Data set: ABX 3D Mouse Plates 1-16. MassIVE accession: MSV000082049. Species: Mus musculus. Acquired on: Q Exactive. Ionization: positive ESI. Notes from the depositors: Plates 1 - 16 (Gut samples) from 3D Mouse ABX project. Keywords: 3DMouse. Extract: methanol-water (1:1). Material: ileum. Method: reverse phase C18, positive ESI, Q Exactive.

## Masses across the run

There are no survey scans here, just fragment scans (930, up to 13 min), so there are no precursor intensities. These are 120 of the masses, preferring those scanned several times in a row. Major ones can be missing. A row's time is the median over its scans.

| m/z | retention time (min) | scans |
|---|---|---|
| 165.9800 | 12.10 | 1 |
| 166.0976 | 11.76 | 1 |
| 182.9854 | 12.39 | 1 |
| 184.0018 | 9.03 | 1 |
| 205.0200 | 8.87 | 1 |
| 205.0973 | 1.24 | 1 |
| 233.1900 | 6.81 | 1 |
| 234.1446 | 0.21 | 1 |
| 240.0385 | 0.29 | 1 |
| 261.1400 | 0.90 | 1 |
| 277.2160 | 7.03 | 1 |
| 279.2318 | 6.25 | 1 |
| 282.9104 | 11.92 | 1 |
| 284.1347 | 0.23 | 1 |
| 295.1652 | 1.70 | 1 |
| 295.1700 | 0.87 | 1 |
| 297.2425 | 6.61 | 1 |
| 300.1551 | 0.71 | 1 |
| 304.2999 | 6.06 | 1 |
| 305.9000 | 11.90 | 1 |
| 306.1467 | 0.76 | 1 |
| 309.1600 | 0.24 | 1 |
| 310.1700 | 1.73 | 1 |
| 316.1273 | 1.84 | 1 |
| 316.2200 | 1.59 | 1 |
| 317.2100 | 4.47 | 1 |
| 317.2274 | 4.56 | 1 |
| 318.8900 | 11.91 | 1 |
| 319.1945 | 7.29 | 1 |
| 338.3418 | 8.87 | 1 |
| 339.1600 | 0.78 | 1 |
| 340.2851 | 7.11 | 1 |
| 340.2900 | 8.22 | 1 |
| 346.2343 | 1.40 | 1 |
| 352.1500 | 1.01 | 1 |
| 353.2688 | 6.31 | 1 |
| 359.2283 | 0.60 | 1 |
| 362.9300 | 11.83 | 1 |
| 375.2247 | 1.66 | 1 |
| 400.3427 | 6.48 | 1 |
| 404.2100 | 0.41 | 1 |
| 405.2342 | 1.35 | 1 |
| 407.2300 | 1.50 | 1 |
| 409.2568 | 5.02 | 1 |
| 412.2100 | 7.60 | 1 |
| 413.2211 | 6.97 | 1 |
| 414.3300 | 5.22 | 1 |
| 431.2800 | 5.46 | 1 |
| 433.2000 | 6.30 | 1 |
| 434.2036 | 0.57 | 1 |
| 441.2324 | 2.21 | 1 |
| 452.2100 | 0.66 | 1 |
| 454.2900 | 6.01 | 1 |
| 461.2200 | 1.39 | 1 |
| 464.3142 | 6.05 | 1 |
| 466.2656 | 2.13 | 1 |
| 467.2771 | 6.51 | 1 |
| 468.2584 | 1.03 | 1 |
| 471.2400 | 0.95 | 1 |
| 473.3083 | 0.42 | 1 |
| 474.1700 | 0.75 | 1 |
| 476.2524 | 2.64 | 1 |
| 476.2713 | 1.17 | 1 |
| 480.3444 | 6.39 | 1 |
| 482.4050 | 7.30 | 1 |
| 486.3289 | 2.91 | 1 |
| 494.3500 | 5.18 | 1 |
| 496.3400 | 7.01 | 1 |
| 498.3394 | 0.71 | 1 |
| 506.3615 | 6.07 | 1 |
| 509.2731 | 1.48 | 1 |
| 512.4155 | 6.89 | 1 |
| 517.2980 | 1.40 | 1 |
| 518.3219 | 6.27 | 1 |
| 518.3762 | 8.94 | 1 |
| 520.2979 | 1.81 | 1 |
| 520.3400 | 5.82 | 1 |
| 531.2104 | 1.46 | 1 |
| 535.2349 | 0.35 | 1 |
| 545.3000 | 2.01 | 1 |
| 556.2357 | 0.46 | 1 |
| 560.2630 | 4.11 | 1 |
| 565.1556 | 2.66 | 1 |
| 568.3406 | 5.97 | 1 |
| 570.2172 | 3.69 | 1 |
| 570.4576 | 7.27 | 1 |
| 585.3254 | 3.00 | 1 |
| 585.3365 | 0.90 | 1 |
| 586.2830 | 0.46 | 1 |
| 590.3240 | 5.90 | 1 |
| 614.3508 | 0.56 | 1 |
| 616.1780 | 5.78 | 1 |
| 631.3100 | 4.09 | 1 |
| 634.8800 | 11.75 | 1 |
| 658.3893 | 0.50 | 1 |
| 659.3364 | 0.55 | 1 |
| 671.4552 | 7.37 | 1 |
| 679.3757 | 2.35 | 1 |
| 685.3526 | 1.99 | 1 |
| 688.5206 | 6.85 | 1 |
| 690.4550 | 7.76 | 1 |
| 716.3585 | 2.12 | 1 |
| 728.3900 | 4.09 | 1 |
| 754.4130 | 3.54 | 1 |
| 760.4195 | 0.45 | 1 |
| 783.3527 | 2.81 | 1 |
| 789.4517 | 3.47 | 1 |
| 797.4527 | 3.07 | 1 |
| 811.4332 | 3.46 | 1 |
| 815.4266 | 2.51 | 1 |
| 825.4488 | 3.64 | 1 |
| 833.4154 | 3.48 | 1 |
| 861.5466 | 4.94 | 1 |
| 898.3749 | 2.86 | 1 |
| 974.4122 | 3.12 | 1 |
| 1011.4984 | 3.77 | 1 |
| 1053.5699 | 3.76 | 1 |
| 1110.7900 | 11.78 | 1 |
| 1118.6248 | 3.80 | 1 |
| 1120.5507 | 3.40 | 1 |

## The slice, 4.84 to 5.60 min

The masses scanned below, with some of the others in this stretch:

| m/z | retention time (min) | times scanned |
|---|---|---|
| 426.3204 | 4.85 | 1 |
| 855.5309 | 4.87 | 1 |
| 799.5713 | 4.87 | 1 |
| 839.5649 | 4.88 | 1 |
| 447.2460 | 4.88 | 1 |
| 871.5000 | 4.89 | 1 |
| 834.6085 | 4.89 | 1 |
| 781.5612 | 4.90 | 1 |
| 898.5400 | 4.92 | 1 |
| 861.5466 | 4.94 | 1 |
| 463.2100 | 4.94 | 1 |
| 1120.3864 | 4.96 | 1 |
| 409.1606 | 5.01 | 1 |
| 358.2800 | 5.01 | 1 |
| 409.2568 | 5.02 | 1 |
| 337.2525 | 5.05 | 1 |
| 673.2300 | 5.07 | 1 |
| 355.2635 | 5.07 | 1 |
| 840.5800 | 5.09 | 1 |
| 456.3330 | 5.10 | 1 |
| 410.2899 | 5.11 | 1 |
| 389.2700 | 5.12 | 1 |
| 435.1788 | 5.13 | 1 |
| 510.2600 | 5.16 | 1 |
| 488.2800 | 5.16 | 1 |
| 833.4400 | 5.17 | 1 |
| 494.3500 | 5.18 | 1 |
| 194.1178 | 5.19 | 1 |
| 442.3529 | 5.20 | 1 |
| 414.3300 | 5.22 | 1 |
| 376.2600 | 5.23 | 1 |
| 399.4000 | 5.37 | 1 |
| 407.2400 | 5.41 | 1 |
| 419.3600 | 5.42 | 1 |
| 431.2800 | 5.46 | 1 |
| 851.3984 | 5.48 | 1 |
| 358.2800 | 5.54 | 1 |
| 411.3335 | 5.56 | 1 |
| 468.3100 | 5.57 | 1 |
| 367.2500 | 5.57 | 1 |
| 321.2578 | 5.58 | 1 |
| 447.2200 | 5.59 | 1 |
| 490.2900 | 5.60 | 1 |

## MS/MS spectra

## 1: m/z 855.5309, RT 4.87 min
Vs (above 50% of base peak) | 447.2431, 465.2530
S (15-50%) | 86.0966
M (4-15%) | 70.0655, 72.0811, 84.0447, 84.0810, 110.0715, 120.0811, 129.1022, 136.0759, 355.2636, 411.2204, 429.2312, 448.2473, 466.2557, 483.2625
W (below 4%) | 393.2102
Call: By mass alone: 136.0759 C8H10NO+, 120.0811 C8H10N+, 110.0715 C5H8N3+, 86.0966 C5H12N+, 84.0810 C5H10N+, 84.0447 C4H6NO+, 72.0811 C4H10N+, 70.0655 C4H8N+. Often a marker: 86.0966 (leucine or isoleucine immonium); isomers are possible.

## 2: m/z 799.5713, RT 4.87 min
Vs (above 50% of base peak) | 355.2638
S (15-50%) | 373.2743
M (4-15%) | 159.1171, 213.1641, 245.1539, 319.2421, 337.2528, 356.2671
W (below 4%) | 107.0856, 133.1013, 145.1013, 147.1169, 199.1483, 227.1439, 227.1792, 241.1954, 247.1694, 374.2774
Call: Ion formula probably C48H79O9+. This ion alone may not settle the call. Confidence 0.89.
Peak formulas, by exact mass:
  159.1171 C12H15+
  213.1641 C16H21+
  245.1539 C16H21O2+
  319.2421 C24H31+
  337.2528 C24H33O+
  355.2638 C24H35O2+
  373.2743 C24H37O3+

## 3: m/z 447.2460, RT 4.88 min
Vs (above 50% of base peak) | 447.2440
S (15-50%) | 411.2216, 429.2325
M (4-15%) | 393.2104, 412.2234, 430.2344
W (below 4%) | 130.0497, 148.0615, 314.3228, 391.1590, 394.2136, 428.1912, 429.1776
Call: Ion formula probably C28H32FN2O2+. A better scan would help confirm this. Confidence 0.63.
Peak formulas, by exact mass:
  411.2216 C28H29NO2+•
  429.2325 C28H30FN2O+ loss of H2O
  447.2440 precursor

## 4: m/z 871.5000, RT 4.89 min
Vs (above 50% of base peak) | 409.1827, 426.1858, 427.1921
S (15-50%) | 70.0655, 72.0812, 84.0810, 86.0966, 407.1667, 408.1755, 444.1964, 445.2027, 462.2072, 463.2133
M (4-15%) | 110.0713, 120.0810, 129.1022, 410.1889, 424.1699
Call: By mass alone: 120.0810 C8H10N+, 110.0713 C5H8N3+, 86.0966 C5H12N+, 84.0810 C5H10N+, 72.0812 C4H10N+, 70.0655 C4H8N+. Often a marker: 86.0966 (leucine or isoleucine immonium), 84.0810 (lysine or pipecolate immonium), 70.0655 (proline immonium); isomers are possible.

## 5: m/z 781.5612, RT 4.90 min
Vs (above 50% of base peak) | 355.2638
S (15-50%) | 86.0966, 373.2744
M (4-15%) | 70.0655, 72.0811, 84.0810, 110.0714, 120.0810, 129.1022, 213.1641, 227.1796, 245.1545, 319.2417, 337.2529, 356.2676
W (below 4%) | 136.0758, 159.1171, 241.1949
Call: By mass alone: 120.0810 C8H10N+, 110.0714 C5H8N3+, 86.0966 C5H12N+, 84.0810 C5H10N+, 72.0811 C4H10N+, 70.0655 C4H8N+. Often a marker: 86.0966 (leucine or isoleucine immonium); isomers are possible.

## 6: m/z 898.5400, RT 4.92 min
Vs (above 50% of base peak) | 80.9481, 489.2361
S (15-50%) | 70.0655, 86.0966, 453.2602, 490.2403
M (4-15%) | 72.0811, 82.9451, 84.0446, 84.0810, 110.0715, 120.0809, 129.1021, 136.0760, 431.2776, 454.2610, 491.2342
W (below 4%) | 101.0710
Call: By mass alone: 136.0760 C8H10NO+, 120.0809 C8H10N+, 110.0715 C5H8N3+, 86.0966 C5H12N+, 84.0810 C5H10N+, 84.0446 C4H6NO+, 72.0811 C4H10N+, 70.0655 C4H8N+. Often a marker: 86.0966 (leucine or isoleucine immonium), 70.0655 (proline immonium); isomers are possible.

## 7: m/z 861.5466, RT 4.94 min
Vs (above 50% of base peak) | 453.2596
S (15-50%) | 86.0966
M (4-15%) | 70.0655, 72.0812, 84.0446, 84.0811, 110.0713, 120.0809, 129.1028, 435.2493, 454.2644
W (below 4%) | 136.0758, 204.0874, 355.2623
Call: By mass alone: 120.0809 C8H10N+, 110.0713 C5H8N3+, 86.0966 C5H12N+, 84.0811 C5H10N+, 72.0812 C4H10N+, 70.0655 C4H8N+. Often a marker: 86.0966 (leucine or isoleucine immonium); isomers are possible.

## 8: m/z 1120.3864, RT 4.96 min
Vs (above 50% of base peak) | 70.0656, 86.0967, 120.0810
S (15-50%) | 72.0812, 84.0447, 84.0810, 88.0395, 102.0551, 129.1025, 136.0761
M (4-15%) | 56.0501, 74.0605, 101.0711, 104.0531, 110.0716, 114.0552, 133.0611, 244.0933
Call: By mass alone: 136.0761 C8H10NO+, 120.0810 C8H10N+, 114.0552 C5H8NO2+, 110.0716 C5H8N3+, 102.0551 C4H8NO2+, 101.0711 C4H9N2O+, 88.0395 C3H6NO2+, 86.0967 C5H12N+, 84.0810 C5H10N+, 84.0447 C4H6NO+, 74.0605 C3H8NO+, 72.0812 C4H10N+, 70.0656 C4H8N+, 56.0501 C3H6N+. Often a marker: 136.0761 (tyrosine immonium), 120.0810 (phenylalanine immonium), 86.0967 (leucine or isoleucine immonium); isomers are possible.

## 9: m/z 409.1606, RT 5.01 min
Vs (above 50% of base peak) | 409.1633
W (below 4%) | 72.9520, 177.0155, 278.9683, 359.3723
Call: Ion formula probably C22H26NaO6+. A better scan would help confirm this.

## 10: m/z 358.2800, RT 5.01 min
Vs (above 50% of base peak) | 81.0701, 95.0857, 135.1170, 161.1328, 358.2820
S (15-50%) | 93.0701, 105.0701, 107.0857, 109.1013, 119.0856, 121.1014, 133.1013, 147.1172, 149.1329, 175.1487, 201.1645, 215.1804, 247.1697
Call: By mass alone: 149.1329 C11H17+, 147.1172 C11H15+, 135.1170 C10H15+, 133.1013 C10H13+, 121.1014 C9H13+, 119.0856 C9H11+, 109.1013 C8H13+, 107.0857 C8H11+, 105.0701 C8H9+, 95.0857 C7H11+, 93.0701 C7H9+, 81.0701 C6H9+.

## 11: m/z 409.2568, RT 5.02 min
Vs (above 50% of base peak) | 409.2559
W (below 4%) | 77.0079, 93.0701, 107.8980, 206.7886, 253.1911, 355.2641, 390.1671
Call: Ion formula probably C21H38NaO6+. This ion alone may not settle the call.

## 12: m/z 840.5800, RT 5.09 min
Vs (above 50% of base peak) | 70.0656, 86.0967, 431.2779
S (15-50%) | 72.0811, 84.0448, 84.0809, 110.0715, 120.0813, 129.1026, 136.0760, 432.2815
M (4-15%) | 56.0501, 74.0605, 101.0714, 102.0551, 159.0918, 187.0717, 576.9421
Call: By mass alone: 159.0918 C10H11N2+, 136.0760 C8H10NO+, 120.0813 C8H10N+, 110.0715 C5H8N3+, 102.0551 C4H8NO2+, 101.0714 C4H9N2O+, 86.0967 C5H12N+, 84.0809 C5H10N+, 84.0448 C4H6NO+, 74.0605 C3H8NO+, 72.0811 C4H10N+, 70.0656 C4H8N+, 56.0501 C3H6N+. Often a marker: 136.0760 (tyrosine immonium), 120.0813 (phenylalanine immonium), 110.0715 (histidine immonium); isomers are possible.

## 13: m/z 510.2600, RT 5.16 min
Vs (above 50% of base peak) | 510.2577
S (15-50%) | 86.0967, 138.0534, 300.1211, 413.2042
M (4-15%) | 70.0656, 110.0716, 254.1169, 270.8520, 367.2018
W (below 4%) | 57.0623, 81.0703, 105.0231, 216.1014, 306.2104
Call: Ion C26H37N3NaO6+, likely [M+Na]+ of C26H37N3O6; structure open. Confidence 0.76.
Peak formulas, by exact mass:
  70.0656 C4H8N+
  81.0703 C6H9+
  86.0967 C5H12N+
  110.0716 C5H8N3+
  138.0534 C5H9NNaO2+
  216.1014 C13H14NO2+
  254.1169 C16H16NO2+
  300.1211 C15H19NNaO4+
  306.2104 C21H26N2+•
  367.2018 C22H27N2O3+
  413.2042 C21H30N2NaO5+ loss of C5H7NO
  510.2577 precursor

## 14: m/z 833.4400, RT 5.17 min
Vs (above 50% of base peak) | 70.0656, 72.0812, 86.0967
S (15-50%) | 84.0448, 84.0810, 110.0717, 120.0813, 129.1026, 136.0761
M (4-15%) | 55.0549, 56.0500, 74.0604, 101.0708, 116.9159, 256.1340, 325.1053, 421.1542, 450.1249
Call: By mass alone: 136.0761 C8H10NO+, 120.0813 C8H10N+, 101.0708 C4H9N2O+, 86.0967 C5H12N+, 84.0810 C5H10N+, 84.0448 C4H6NO+, 74.0604 C3H8NO+, 72.0812 C4H10N+, 70.0656 C4H8N+, 56.0500 C3H6N+, 55.0549 C4H7+. Often a marker: 136.0761 (tyrosine immonium), 120.0813 (phenylalanine immonium), 86.0967 (leucine or isoleucine immonium); isomers are possible.

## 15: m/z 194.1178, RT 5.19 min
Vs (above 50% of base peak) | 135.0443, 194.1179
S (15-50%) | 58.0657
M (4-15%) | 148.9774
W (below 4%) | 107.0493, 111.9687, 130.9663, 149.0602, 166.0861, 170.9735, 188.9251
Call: [M]+ of C11H16NO2; best candidate, uncertain: (4-carboxyphenyl)methyl-trimethylazanium, C[N+](C)(C)Cc1ccc(C(=O)O)cc1. Confidence 0.56.
Peak formulas, by exact mass:
  58.0657 C3H8N+
  135.0443 C8H7O2+ loss of C3H9N
  194.1179 precursor
Ranked candidates for C11H16NO2 [M]+:
  (4-carboxyphenyl)methyl-trimethylazanium, C[N+](C)(C)Cc1ccc(C(=O)O)cc1: 56%
  (3-carboxyphenyl)methyl-trimethylazanium, C[N+](C)(C)Cc1cccc(C(=O)O)c1: 6%
  not listed: 38%

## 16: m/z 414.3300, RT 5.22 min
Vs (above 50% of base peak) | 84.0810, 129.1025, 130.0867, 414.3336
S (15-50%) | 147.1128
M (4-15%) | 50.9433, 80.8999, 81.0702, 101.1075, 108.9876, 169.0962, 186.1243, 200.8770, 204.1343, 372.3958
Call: By mass alone: 147.1128 C6H15N2O2+, 130.0867 C6H12NO2+, 101.1075 C5H13N2+, 84.0810 C5H10N+, 81.0702 C6H9+. Often a marker: 84.0810 (lysine or pipecolate immonium); isomers are possible.

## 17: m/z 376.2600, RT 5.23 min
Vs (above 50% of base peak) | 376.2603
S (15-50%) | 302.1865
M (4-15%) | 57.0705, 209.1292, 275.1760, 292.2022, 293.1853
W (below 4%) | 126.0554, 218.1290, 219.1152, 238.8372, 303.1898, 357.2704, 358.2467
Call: [M+H]+ of C21H33N3O3, probably CC(C)(C)C(=O)Nc1cc(NC(=O)C(C)(C)C)cc(NC(=O)C(C)(C)C)c1. Confidence 0.76.
Peak formulas, by exact mass:
  57.0705 C4H9+
  126.0554 C6H8NO2+
  209.1292 C11H17N2O2+
  218.1290 C12H16N3O+
  275.1760 C16H23N2O2+
  292.2022 C16H26N3O2+ loss of C5H8O
  293.1853 C16H25N2O3+ loss of C5H9N
  302.1865 C17H24N3O2+ loss of C4H10O
  376.2603 precursor
Ranked candidates for C21H33N3O3 [M+H]+:
  CC(C)(C)C(=O)Nc1cc(NC(=O)C(C)(C)C)cc(NC(=O)C(C)(C)C)c1: 76%
  not listed: 24%

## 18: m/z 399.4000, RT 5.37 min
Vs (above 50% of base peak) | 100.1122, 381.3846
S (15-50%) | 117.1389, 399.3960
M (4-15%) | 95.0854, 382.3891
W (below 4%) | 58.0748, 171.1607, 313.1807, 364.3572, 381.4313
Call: By mass alone: 117.1389 C6H17N2+, 100.1122 C6H14N+.

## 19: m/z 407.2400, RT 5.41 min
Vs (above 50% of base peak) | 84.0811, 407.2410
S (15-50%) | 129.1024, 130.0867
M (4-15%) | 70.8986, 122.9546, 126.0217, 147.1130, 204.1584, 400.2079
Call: By mass alone: 147.1130 C6H15N2O2+, 130.0867 C6H12NO2+, 84.0811 C5H10N+. Often a marker: 84.0811 (lysine or pipecolate immonium); isomers are possible.

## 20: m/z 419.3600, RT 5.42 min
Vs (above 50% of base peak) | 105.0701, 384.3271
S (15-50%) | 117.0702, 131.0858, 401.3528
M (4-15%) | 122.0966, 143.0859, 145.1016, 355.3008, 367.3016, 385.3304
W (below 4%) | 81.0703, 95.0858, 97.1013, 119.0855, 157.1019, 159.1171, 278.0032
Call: By mass alone: 145.1016 C11H13+, 143.0859 C11H11+, 131.0858 C10H11+, 122.0966 C8H12N+, 117.0702 C9H9+, 105.0701 C8H9+.

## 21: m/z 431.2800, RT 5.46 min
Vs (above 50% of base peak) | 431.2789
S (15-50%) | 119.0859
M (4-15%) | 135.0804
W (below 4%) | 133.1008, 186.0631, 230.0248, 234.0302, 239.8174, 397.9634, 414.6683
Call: By mass alone: 135.0804 C9H11O+, 133.1008 C10H13+, 119.0859 C9H11+.

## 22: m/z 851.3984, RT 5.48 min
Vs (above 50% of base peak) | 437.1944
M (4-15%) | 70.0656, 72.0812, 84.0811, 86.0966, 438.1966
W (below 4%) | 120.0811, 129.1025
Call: By mass alone: 86.0966 C5H12N+, 84.0811 C5H10N+, 72.0812 C4H10N+, 70.0656 C4H8N+.

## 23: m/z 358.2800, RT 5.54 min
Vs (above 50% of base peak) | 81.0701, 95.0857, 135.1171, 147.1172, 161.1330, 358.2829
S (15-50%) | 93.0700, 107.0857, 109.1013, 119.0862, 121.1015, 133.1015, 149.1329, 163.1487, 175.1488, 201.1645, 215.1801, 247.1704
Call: By mass alone: 149.1329 C11H17+, 147.1172 C11H15+, 135.1171 C10H15+, 133.1015 C10H13+, 121.1015 C9H13+, 119.0862 C9H11+, 109.1013 C8H13+, 107.0857 C8H11+, 95.0857 C7H11+, 93.0700 C7H9+, 81.0701 C6H9+.

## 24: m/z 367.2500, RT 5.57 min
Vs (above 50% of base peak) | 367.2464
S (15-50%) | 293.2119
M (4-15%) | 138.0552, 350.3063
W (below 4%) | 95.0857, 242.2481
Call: By mass alone: 138.0552 C7H8NO2+, 95.0857 C7H11+.

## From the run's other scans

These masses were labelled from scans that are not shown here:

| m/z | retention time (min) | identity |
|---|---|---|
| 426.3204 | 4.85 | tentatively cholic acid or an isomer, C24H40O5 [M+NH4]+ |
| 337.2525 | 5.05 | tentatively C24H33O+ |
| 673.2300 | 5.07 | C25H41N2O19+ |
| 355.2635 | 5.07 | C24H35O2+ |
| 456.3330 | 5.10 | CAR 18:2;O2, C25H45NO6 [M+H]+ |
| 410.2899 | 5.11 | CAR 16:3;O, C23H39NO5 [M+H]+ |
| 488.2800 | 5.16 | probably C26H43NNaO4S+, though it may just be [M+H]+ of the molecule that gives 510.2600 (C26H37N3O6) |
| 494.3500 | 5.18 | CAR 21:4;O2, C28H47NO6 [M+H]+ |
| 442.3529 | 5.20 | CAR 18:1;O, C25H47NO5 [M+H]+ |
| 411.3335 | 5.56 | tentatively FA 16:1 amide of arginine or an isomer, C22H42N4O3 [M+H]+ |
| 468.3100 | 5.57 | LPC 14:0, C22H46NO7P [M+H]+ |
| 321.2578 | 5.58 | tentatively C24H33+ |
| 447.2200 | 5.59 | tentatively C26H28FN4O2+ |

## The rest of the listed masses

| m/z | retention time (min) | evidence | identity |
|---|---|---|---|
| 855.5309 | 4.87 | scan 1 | no label |
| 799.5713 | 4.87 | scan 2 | tentatively C48H79O9+ |
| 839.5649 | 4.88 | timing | probably [2M+Na]+ of the molecule that gives 426.3204 (tentatively cholic acid or an isomer) |
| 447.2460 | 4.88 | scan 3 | tentatively C28H32FN2O2+ |
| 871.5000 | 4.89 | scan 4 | no label |
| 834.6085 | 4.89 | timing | probably [2M+NH4]+ of the molecule that gives 426.3204 (tentatively cholic acid or an isomer) |
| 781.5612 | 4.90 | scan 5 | no label |
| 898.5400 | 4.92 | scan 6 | no label |
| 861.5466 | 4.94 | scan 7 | no label |
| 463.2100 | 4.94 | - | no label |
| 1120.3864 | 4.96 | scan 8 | no label |
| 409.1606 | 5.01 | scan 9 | tentatively C22H26NaO6+ |
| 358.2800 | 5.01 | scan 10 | no label |
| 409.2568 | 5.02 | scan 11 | tentatively C21H38NaO6+ |
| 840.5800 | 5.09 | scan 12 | no label |
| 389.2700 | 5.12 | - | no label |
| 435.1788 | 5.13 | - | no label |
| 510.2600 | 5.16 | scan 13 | probably C26H37N3O6 [M+Na]+ |
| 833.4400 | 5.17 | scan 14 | no label |
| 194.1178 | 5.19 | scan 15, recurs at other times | tentatively (4-carboxyphenyl)methyl-trimethylazanium, C11H16NO2 [M]+, usually a lab contaminant (perhaps background, or a peak's tail) |
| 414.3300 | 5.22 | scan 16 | no label |
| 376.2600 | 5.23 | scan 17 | likely CC(C)(C)C(=O)Nc1cc(NC(=O)C(C)(C)C)cc(NC(=O)C(C)(C)C)c1, C21H33N3O3 [M+H]+, usually a lab contaminant |
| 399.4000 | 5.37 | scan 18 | no label |
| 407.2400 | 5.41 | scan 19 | no label |
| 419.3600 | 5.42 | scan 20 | no label |
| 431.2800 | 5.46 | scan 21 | no label |
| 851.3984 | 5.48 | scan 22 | no label |
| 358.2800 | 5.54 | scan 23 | no label |
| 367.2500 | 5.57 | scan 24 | no label |
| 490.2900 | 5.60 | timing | probably [M+Na]+ of the molecule that gives 468.3100 (LPC 14:0) |

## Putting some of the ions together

- At 4.85 min, 3 masses probably come from one molecule, tentatively cholic acid or an isomer (C24H40O5): 426.3204 [M+NH4]+, 839.5649 [2M+Na]+ and 834.6085 [2M+NH4]+.
- At 5.57 min, 2 masses probably come from one molecule, LPC 14:0 (C22H46NO7P): 468.3100 [M+H]+ and 490.2900 [M+Na]+.